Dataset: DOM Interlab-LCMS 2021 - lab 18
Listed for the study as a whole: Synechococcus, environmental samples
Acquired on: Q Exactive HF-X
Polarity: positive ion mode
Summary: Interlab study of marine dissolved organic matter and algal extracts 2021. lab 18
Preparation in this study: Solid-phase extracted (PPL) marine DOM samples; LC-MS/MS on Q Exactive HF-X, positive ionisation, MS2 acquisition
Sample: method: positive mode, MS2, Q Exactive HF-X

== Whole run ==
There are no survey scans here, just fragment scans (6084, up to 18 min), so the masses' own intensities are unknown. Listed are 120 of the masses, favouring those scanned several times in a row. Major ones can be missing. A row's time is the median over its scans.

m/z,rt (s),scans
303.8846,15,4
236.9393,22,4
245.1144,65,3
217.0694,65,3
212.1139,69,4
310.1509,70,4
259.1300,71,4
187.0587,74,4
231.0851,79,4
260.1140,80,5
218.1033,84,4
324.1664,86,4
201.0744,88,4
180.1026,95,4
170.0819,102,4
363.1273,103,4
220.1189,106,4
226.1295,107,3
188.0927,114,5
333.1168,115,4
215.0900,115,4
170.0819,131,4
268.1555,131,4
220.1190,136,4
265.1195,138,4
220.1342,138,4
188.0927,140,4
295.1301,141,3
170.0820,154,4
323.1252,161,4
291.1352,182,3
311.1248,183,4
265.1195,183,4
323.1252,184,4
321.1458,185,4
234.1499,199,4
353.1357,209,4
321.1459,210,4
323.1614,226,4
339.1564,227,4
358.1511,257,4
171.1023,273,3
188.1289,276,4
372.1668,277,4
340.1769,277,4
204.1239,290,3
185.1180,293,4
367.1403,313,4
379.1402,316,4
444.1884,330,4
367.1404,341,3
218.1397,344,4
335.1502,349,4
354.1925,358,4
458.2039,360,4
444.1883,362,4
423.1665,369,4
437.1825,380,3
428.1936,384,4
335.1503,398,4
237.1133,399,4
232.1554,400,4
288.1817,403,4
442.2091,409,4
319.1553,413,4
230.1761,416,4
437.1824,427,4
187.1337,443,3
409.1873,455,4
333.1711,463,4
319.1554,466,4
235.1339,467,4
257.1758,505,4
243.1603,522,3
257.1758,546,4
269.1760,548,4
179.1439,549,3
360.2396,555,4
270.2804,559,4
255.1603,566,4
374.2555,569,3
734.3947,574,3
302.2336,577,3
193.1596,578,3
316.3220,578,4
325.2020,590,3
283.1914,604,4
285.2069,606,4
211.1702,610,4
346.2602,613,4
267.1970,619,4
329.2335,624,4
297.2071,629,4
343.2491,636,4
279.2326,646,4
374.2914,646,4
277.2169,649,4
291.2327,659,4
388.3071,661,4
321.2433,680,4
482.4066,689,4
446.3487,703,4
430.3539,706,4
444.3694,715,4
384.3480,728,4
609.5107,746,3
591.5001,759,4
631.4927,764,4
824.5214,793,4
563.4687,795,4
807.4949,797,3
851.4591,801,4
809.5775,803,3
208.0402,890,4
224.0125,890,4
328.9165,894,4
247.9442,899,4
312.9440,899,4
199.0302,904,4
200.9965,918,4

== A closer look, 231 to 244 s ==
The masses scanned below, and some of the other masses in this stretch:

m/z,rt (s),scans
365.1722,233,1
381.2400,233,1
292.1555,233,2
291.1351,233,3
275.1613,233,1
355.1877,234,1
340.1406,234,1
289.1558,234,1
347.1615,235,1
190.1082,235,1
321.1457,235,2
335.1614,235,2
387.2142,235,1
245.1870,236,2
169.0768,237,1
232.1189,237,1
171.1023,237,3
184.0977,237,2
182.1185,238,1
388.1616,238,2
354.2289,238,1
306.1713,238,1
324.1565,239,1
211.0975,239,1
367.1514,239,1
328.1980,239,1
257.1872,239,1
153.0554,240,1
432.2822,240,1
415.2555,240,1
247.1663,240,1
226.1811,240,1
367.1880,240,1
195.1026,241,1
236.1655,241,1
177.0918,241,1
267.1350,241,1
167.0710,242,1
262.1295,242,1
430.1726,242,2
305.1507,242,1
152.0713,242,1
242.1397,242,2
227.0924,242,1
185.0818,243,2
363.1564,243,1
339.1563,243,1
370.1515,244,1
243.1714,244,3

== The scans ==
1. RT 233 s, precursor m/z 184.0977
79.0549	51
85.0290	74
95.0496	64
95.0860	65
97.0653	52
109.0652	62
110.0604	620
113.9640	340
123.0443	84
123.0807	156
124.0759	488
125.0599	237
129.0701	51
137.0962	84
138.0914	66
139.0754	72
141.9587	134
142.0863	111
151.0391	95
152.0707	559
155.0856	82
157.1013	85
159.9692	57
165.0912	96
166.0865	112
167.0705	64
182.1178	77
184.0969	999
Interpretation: The ion is C9H14NO3+. May be an in-source fragment. Confidence 1.00.
Peaks: 79.0549 C6H7+; 85.0290 C4H5O2+; 95.0496 C6H7O+; 95.0860 C7H11+; 97.0653 C6H9O+; 109.0652 C7H9O+; 110.0604 C6H8NO+; 123.0443 C7H7O2+; 123.0807 C8H11O+; 124.0759 C7H10NO+; 125.0599 C7H9O2+; 138.0914 C8H12NO+; 139.0754 C8H11O2+; 142.0863 C7H12NO2+; 152.0707 C8H10NO2+; 166.0865 C9H12NO2+; 167.0705 C9H11O3+; 184.0969 C9H14NO3+ precursor

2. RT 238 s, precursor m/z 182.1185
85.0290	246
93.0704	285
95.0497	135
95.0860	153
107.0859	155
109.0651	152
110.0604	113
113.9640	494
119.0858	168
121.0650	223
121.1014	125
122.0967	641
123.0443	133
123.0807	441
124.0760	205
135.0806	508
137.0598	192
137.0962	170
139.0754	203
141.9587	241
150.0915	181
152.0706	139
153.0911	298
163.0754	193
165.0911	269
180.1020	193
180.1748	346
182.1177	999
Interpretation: The ion is C10H16NO2+. Confidence 1.00.
Peaks: 85.0290 C4H5O2+; 93.0704 C7H9+; 95.0497 C6H7O+; 95.0860 C7H11+; 107.0859 C8H11+; 109.0651 C7H9O+; 110.0604 C6H8NO+; 119.0858 C9H11+; 121.0650 C8H9O+; 121.1014 C9H13+; 122.0967 C8H12N+; 123.0443 C7H7O2+; 123.0807 C8H11O+; 124.0760 C7H10NO+; 135.0806 C9H11O+; 137.0598 C8H9O2+; 137.0962 C9H13O+; 139.0754 C8H11O2+; 150.0915 C9H12NO+; 152.0706 C8H10NO2+; 153.0911 C9H13O2+; 165.0911 C10H13O2+; 182.1177 C10H16NO2+ precursor

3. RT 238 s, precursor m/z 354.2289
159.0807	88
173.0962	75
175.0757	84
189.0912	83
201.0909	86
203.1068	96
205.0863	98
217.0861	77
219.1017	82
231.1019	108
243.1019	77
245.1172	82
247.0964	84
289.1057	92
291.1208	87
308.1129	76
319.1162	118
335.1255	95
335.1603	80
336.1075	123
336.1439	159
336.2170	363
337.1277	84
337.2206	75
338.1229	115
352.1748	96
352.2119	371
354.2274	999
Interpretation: The ion is C19H32NO5+.

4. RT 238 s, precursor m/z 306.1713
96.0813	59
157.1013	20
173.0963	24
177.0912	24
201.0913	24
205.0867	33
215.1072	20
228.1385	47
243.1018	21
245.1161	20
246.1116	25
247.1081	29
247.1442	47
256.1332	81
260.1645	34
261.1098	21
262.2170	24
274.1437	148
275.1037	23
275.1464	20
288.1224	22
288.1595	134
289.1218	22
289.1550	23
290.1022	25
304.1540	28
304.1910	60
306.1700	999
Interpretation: The ion is C17H24NO4+. Confidence 0.99.
Ranked candidates for C17H23NO4 [M+H]+: COC1CC=C2CCN3CCCC4(O)COC(=O)C=C4C23C1 13%; COC1CC=C2CCN3CCCC4(CO)OC(=O)C=C4C23C1 5%; other 82%
Peaks: 96.0813 C6H10N+; 157.1013 C12H13+; 173.0963 C12H13O+; 177.0912 C11H13O2+; 201.0913 C13H13O2+; 205.0867 C12H13O3+; 215.1072 C14H15O2+; 228.1385 C15H18NO+; 243.1018 C15H15O3+; 256.1332 C16H18NO2+; 260.1645 C16H22NO2+; 274.1437 C16H20NO3+; 288.1595 C17H22NO3+; 306.1700 C17H24NO4+ precursor

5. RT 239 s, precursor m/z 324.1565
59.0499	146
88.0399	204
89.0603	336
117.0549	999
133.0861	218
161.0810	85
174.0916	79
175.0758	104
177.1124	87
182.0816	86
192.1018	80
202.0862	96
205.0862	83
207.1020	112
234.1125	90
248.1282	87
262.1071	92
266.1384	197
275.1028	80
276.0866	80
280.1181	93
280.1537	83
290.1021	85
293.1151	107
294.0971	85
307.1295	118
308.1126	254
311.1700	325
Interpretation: Best ion formula, uncertain: C15H22N3O5+. Confidence 0.54.
Peaks: 59.0499 C3H7O+; 88.0399 C3H6NO2+; 89.0603 C4H9O2+; 117.0549 C5H9O3+; 133.0861 C6H13O3+; 161.0810 C7H13O4+; 174.0916 C11H12NO+; 175.0758 C11H11O2+; 177.1124 C8H17O4+; 182.0816 C9H12NO3+; 192.1018 C11H14NO2+; 202.0862 C12H12NO2+; 205.0862 C12H13O3+; 207.1020 C12H15O3+; 234.1125 C13H16NO3+; 248.1282 C14H18NO3+; 262.1071 C14H16NO4+; 266.1384 C14H20NO4+; 275.1028 C14H15N2O4+; 280.1181 C14H18NO5+; 293.1151 C14H17N2O5+; 307.1295 C15H19N2O5+

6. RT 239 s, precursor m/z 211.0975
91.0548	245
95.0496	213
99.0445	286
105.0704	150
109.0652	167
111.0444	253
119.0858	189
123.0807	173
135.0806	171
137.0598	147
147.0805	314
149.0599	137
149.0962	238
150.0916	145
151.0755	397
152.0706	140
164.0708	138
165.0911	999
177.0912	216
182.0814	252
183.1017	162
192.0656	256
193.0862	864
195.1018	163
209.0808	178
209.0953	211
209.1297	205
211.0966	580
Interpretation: The ion is C11H15O4+. Confidence 1.00.
Peaks: 91.0548 C7H7+; 95.0496 C6H7O+; 99.0445 C5H7O2+; 105.0704 C8H9+; 109.0652 C7H9O+; 111.0444 C6H7O2+; 119.0858 C9H11+; 123.0807 C8H11O+; 135.0806 C9H11O+; 137.0598 C8H9O2+; 147.0805 C10H11O+; 149.0599 C9H9O2+; 149.0962 C10H13O+; 151.0755 C9H11O2+; 165.0911 C10H13O2+; 183.1017 C10H15O3+; 193.0862 C11H13O3+; 211.0966 C11H15O4+ precursor

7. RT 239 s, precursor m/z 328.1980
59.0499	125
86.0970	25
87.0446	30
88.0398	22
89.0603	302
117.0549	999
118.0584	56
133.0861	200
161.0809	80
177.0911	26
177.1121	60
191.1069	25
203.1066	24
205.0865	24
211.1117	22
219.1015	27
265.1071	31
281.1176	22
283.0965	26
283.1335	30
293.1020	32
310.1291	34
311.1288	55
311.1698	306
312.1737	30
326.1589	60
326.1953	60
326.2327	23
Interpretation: Likely formula C13H26O8 ([M+NH4]+, ion C13H30NO8+). Confidence 0.95.
Ranked candidates for C13H26O8 [M+NH4]+: O=COCCOCCOCCOCCOCCOCCO 45%; COC(=O)COCCOCCOCCOCCOCCO 11%; other 44%
Peaks: 59.0499 C3H7O+; 89.0603 C4H9O2+; 117.0549 C5H9O3+; 133.0861 C6H13O3+; 161.0809 C7H13O4+; 177.1121 C8H17O4+; 311.1698 C13H27O8+

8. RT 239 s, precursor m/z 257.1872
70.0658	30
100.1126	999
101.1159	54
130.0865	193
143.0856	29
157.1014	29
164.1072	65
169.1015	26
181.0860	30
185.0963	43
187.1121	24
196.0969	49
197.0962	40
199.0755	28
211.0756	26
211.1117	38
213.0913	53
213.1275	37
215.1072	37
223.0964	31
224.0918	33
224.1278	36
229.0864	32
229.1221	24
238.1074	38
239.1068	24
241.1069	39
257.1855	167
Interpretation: Likely formula C13H24N2O3 ([M+H]+, ion C13H25N2O3+). Confidence 0.95. Class: Carboxylic acids and derivatives.
Peaks: 100.1126 C6H14N+; 130.0865 C6H12NO2+; 164.1072 C10H14NO+; 257.1855 C13H25N2O3+ precursor

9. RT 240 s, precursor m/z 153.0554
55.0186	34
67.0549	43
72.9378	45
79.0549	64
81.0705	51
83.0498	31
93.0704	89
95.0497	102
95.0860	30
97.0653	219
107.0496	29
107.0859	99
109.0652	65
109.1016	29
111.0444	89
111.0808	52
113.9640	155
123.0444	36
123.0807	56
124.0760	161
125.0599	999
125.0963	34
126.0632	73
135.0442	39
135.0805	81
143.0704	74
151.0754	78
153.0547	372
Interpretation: The ion is C8H9O3+. Confidence 1.00.
Peaks: 67.0549 C5H7+; 79.0549 C6H7+; 81.0705 C6H9+; 95.0497 C6H7O+; 97.0653 C6H9O+; 109.0652 C7H9O+; 111.0444 C6H7O2+; 125.0599 C7H9O2+; 153.0547 C8H9O3+ precursor

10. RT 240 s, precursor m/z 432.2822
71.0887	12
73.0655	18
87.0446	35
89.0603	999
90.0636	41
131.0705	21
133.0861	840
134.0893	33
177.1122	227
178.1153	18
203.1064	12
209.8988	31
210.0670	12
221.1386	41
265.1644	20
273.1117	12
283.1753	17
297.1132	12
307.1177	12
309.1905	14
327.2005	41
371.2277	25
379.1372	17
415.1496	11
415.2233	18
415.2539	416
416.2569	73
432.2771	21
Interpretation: [M+NH4]+ of C18H38O10, probably Nonaethylene glycol, OCCOCCOCCOCCOCCOCCOCCOCCOCCO. Confidence 0.87. Class: Organooxygen compounds.
Ranked candidates for C18H38O10 [M+NH4]+: Nonaethylene glycol, OCCOCCOCCOCCOCCOCCOCCOCCOCCO 87%; other 13%
Peaks: 89.0603 C4H9O2+ (*CCOCCO); 133.0861 C6H13O3+ (*CCOCCOCCO); 177.1122 C8H17O4+ (*CCOCCOCCOCCO); 221.1386 C10H21O5+ (*CCOCCOCCOCCOCCO); 415.2539 C18H39O10+; 432.2771 C18H42NO10+ precursor

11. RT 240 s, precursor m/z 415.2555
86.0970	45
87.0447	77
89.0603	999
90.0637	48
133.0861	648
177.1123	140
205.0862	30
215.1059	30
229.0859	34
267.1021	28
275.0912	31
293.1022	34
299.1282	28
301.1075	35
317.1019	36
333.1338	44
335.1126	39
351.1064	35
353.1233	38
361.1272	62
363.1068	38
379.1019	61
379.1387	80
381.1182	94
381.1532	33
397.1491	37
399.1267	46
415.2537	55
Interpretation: Elutes with scan 10, and the two masses fit one molecule, C18H38O10, as [M+NH4]+ there and [M+H]+ here. [M+H]+ of C18H38O10, probably Nonaethylene glycol, OCCOCCOCCOCCOCCOCCOCCOCCOCCO. Confidence 0.90. Class: Organooxygen compounds. This scan alone may not settle the call.
Ranked candidates for C18H38O10 [M+H]+: Nonaethylene glycol, OCCOCCOCCOCCOCCOCCOCCOCCOCCO 90%; other 10%
Peaks: 87.0447 C4H7O2+; 89.0603 C4H9O2+ (*CCOCCO); 133.0861 C6H13O3+ (*CCOCCOCCO); 177.1123 C8H17O4+ (*CCOCCOCCOCCO); 415.2537 C18H39O10+ precursor

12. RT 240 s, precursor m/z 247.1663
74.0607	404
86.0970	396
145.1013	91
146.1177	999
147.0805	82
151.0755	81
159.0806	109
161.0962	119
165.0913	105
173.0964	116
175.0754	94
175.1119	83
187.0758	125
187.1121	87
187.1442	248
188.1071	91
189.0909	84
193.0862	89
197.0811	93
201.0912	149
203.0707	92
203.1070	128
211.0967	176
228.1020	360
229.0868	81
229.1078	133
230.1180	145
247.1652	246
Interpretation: Likely formula C11H22N2O4 ([M+H]+, ion C11H23N2O4+). Confidence 0.98. Class: Carboxylic acids and derivatives.
Peaks: 74.0607 C3H8NO+; 86.0970 C5H12N+; 146.1177 C7H16NO2+; 147.0805 C10H11O+; 151.0755 C9H11O2+; 165.0913 C10H13O2+; 187.1442 C9H19N2O2+; 247.1652 C11H23N2O4+ precursor

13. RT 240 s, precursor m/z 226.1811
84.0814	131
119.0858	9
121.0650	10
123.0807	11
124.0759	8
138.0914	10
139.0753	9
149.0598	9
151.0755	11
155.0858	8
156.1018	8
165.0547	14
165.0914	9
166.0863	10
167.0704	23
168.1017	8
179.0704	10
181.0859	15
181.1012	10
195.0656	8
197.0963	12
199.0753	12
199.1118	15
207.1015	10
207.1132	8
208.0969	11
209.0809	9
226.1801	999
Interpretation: Likely formula C13H23NO2 ([M+H]+, ion C13H24NO2+). Confidence 0.71.
Peaks: 84.0814 C5H10N+; 119.0858 C9H11+; 121.0650 C8H9O+; 123.0807 C8H11O+; 124.0759 C7H10NO+; 138.0914 C8H12NO+; 139.0753 C8H11O2+; 156.1018 C8H14NO2+; 168.1017 C9H14NO2+; 226.1801 C13H24NO2+ precursor

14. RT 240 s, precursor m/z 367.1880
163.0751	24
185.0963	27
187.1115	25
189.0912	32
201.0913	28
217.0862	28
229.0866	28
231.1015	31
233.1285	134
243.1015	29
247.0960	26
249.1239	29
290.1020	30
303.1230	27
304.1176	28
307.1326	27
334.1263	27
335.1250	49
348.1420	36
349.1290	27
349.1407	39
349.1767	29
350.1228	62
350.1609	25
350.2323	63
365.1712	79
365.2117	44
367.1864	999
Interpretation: Best ion formula, uncertain: C18H27N2O6+. Confidence 0.66.
Peaks: 163.0751 C10H11O2+; 185.0963 C13H13O+; 187.1115 C13H15O+; 189.0912 C12H13O2+; 201.0913 C13H13O2+; 217.0862 C13H13O3+; 231.1015 C14H15O3+; 233.1285 C13H17N2O2+; 243.1015 C15H15O3+; 247.0960 C14H15O4+; 249.1239 C13H17N2O3+; 290.1020 C15H16NO5+; 303.1230 C17H19O5+; 304.1176 C16H18NO5+; 349.1767 C18H25N2O5+; 350.1609 C18H24NO6+; 367.1864 C18H27N2O6+ precursor

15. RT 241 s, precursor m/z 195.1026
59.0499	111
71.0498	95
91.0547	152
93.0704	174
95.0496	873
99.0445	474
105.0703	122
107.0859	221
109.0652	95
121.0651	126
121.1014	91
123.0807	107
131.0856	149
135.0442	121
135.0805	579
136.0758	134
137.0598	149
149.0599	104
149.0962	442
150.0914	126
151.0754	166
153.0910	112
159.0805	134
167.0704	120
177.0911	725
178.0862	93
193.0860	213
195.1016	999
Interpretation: The ion is C11H15O3+. Confidence 1.00.
Peaks: 59.0499 C3H7O+; 71.0498 C4H7O+; 91.0547 C7H7+; 93.0704 C7H9+; 95.0496 C6H7O+; 99.0445 C5H7O2+; 105.0703 C8H9+; 107.0859 C8H11+; 109.0652 C7H9O+; 121.0651 C8H9O+; 121.1014 C9H13+; 123.0807 C8H11O+; 131.0856 C10H11+; 135.0442 C8H7O2+; 135.0805 C9H11O+; 137.0598 C8H9O2+; 149.0599 C9H9O2+; 149.0962 C10H13O+; 151.0754 C9H11O2+; 153.0910 C9H13O2+; 159.0805 C11H11O+; 167.0704 C9H11O3+; 177.0911 C11H13O2+; 195.1016 C11H15O3+ precursor

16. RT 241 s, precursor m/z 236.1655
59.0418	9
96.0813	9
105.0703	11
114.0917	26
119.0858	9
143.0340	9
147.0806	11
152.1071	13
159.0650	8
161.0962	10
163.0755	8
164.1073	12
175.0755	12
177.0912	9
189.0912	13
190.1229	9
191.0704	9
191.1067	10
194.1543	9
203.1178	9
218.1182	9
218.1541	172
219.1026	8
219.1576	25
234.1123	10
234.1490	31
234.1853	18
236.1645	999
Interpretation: Likely formula C14H21NO2 ([M+H]+, ion C14H22NO2+). Confidence 0.95.
Peaks: 96.0813 C6H10N+; 105.0703 C8H9+; 114.0917 C6H12NO+; 119.0858 C9H11+; 147.0806 C10H11O+; 152.1071 C9H14NO+; 161.0962 C11H13O+; 163.0755 C10H11O2+; 164.1073 C10H14NO+; 177.0912 C11H13O2+; 190.1229 C12H16NO+; 191.1067 C12H15O2+; 194.1543 C12H20NO+; 218.1541 C14H20NO+; 236.1645 C14H22NO2+ precursor

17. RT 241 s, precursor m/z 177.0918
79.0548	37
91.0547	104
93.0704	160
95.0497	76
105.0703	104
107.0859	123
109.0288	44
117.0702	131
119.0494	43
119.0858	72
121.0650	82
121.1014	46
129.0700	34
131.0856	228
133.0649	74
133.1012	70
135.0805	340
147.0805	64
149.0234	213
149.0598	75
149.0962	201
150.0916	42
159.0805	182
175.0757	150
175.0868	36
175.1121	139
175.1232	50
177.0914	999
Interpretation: The ion is C11H13O2+. May be an in-source fragment. Confidence 1.00.
Peaks: 79.0548 C6H7+; 91.0547 C7H7+; 93.0704 C7H9+; 95.0497 C6H7O+; 105.0703 C8H9+; 107.0859 C8H11+; 109.0288 C6H5O2+; 117.0702 C9H9+; 119.0494 C8H7O+; 119.0858 C9H11+; 121.0650 C8H9O+; 121.1014 C9H13+; 129.0700 C10H9+; 131.0856 C10H11+; 133.0649 C9H9O+; 133.1012 C10H13+; 135.0805 C9H11O+; 147.0805 C10H11O+; 149.0598 C9H9O2+; 149.0962 C10H13O+; 159.0805 C11H11O+; 177.0914 C11H13O2+ precursor

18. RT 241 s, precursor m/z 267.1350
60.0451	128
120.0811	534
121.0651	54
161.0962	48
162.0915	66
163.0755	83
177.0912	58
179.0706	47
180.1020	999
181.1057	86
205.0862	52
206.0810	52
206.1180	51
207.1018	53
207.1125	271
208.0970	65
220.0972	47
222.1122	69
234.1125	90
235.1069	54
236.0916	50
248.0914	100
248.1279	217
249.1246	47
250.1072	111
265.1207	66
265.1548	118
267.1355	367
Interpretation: Likely formula C13H18N2O4 ([M+H]+, ion C13H19N2O4+). Confidence 0.92. Class: Carboxylic acids and derivatives.
Ranked candidates for C13H18N2O4 [M+H]+: COC(=O)C(Cc1ccccc1)NC(=O)C(N)CO (in silico) 19%; other 81%
Peaks: 60.0451 C2H6NO+; 120.0811 C8H10N+; 121.0651 C8H9O+; 161.0962 C11H13O+; 162.0915 C10H12NO+; 163.0755 C10H11O2+; 177.0912 C11H13O2+; 179.0706 C10H11O3+; 180.1020 C10H14NO2+; 205.0862 C12H13O3+; 206.0810 C11H12NO3+; 206.1180 C12H16NO2+; 207.1018 C12H15O3+; 207.1125 C11H15N2O2+; 208.0970 C11H14NO3+; 220.0972 C12H14NO3+; 222.1122 C12H16NO3+; 236.0916 C12H14NO4+; 249.1246 C13H17N2O3+; 250.1072 C13H16NO4+; 267.1355 C13H19N2O4+ precursor

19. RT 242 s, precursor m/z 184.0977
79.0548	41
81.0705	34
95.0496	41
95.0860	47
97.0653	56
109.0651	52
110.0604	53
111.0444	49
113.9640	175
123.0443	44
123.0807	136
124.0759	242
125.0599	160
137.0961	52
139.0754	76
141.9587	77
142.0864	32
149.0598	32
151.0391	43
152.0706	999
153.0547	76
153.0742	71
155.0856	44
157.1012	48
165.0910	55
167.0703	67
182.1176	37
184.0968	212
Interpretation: The ion is C9H14NO3+. Confidence 1.00.
Peaks: 79.0548 C6H7+; 95.0496 C6H7O+; 95.0860 C7H11+; 97.0653 C6H9O+; 109.0651 C7H9O+; 110.0604 C6H8NO+; 111.0444 C6H7O2+; 123.0443 C7H7O2+; 123.0807 C8H11O+; 124.0759 C7H10NO+; 125.0599 C7H9O2+; 139.0754 C8H11O2+; 152.0706 C8H10NO2+; 153.0547 C8H9O3+; 167.0703 C9H11O3+; 184.0968 C9H14NO3+ precursor

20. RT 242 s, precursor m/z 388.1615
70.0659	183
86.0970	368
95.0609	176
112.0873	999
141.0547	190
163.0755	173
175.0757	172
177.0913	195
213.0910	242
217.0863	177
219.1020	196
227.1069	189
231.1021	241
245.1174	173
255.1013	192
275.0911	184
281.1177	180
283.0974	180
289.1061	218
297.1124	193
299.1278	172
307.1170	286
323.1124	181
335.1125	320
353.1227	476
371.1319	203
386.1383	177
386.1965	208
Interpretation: Losses from the precursor: H2O + NH3 to 353.1227. Small ions: 112.0873 C5H10N3+, 95.0609 C5H7N2+, 86.0970 C5H12N+, 70.0659 C4H8N+.

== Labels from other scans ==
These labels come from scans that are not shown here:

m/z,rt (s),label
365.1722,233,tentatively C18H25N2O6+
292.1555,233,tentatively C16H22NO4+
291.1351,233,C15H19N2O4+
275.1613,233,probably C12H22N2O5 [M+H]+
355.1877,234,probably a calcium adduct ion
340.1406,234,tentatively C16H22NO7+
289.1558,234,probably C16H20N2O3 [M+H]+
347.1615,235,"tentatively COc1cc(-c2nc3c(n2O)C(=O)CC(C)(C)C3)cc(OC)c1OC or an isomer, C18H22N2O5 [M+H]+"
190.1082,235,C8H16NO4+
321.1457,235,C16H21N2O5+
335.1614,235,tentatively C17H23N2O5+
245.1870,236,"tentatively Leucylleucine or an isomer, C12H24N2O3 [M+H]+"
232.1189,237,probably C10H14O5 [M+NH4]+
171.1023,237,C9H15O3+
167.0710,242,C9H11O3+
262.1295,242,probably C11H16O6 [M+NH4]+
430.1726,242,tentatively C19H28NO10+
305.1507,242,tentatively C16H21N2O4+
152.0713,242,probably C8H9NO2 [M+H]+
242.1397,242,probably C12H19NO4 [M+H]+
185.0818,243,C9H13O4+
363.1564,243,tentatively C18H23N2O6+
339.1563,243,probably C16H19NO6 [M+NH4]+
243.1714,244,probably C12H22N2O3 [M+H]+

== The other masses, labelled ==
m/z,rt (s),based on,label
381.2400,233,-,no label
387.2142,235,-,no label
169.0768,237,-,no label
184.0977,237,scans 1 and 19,C9H14NO3+
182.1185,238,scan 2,C10H16NO2+
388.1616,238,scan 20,no label
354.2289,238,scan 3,probably C19H32NO5+
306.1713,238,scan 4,C17H24NO4+
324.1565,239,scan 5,tentatively C15H22N3O5+
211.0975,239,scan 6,C11H15O4+
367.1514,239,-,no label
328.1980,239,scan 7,probably C13H26O8 [M+NH4]+
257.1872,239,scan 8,probably C13H24N2O3 [M+H]+
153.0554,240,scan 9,C8H9O3+
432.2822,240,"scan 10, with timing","probably [M+NH4]+ of the molecule that gives 415.2555 (likely Nonaethylene glycol), usually a lab contaminant"
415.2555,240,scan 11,"likely Nonaethylene glycol, C18H38O10 [M+H]+, usually a lab contaminant"
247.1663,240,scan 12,probably C11H22N2O4 [M+H]+
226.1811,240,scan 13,probably C13H23NO2 [M+H]+
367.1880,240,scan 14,tentatively C18H27N2O6+
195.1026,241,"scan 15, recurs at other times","C11H15O3+ (perhaps background, or a peak's tail)"
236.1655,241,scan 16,probably C14H21NO2 [M+H]+
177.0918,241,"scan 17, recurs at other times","C11H13O2+ (perhaps background, or a peak's tail)"
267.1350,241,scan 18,probably C13H18N2O4 [M+H]+
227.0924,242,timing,probably [M+H-H2O]+ of the molecule that gives 262.1295 (C11H16O6)
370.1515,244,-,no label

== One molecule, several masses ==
- At 240 s, 2 masses probably come from one molecule, likely Nonaethylene glycol (C18H38O10), usually a lab contaminant: 415.2555 [M+H]+ and 432.2822 [M+NH4]+.
- At 242 s, 2 masses probably come from one molecule, C11H16O6: 262.1295 [M+NH4]+ and 227.0924 [M+H-H2O]+.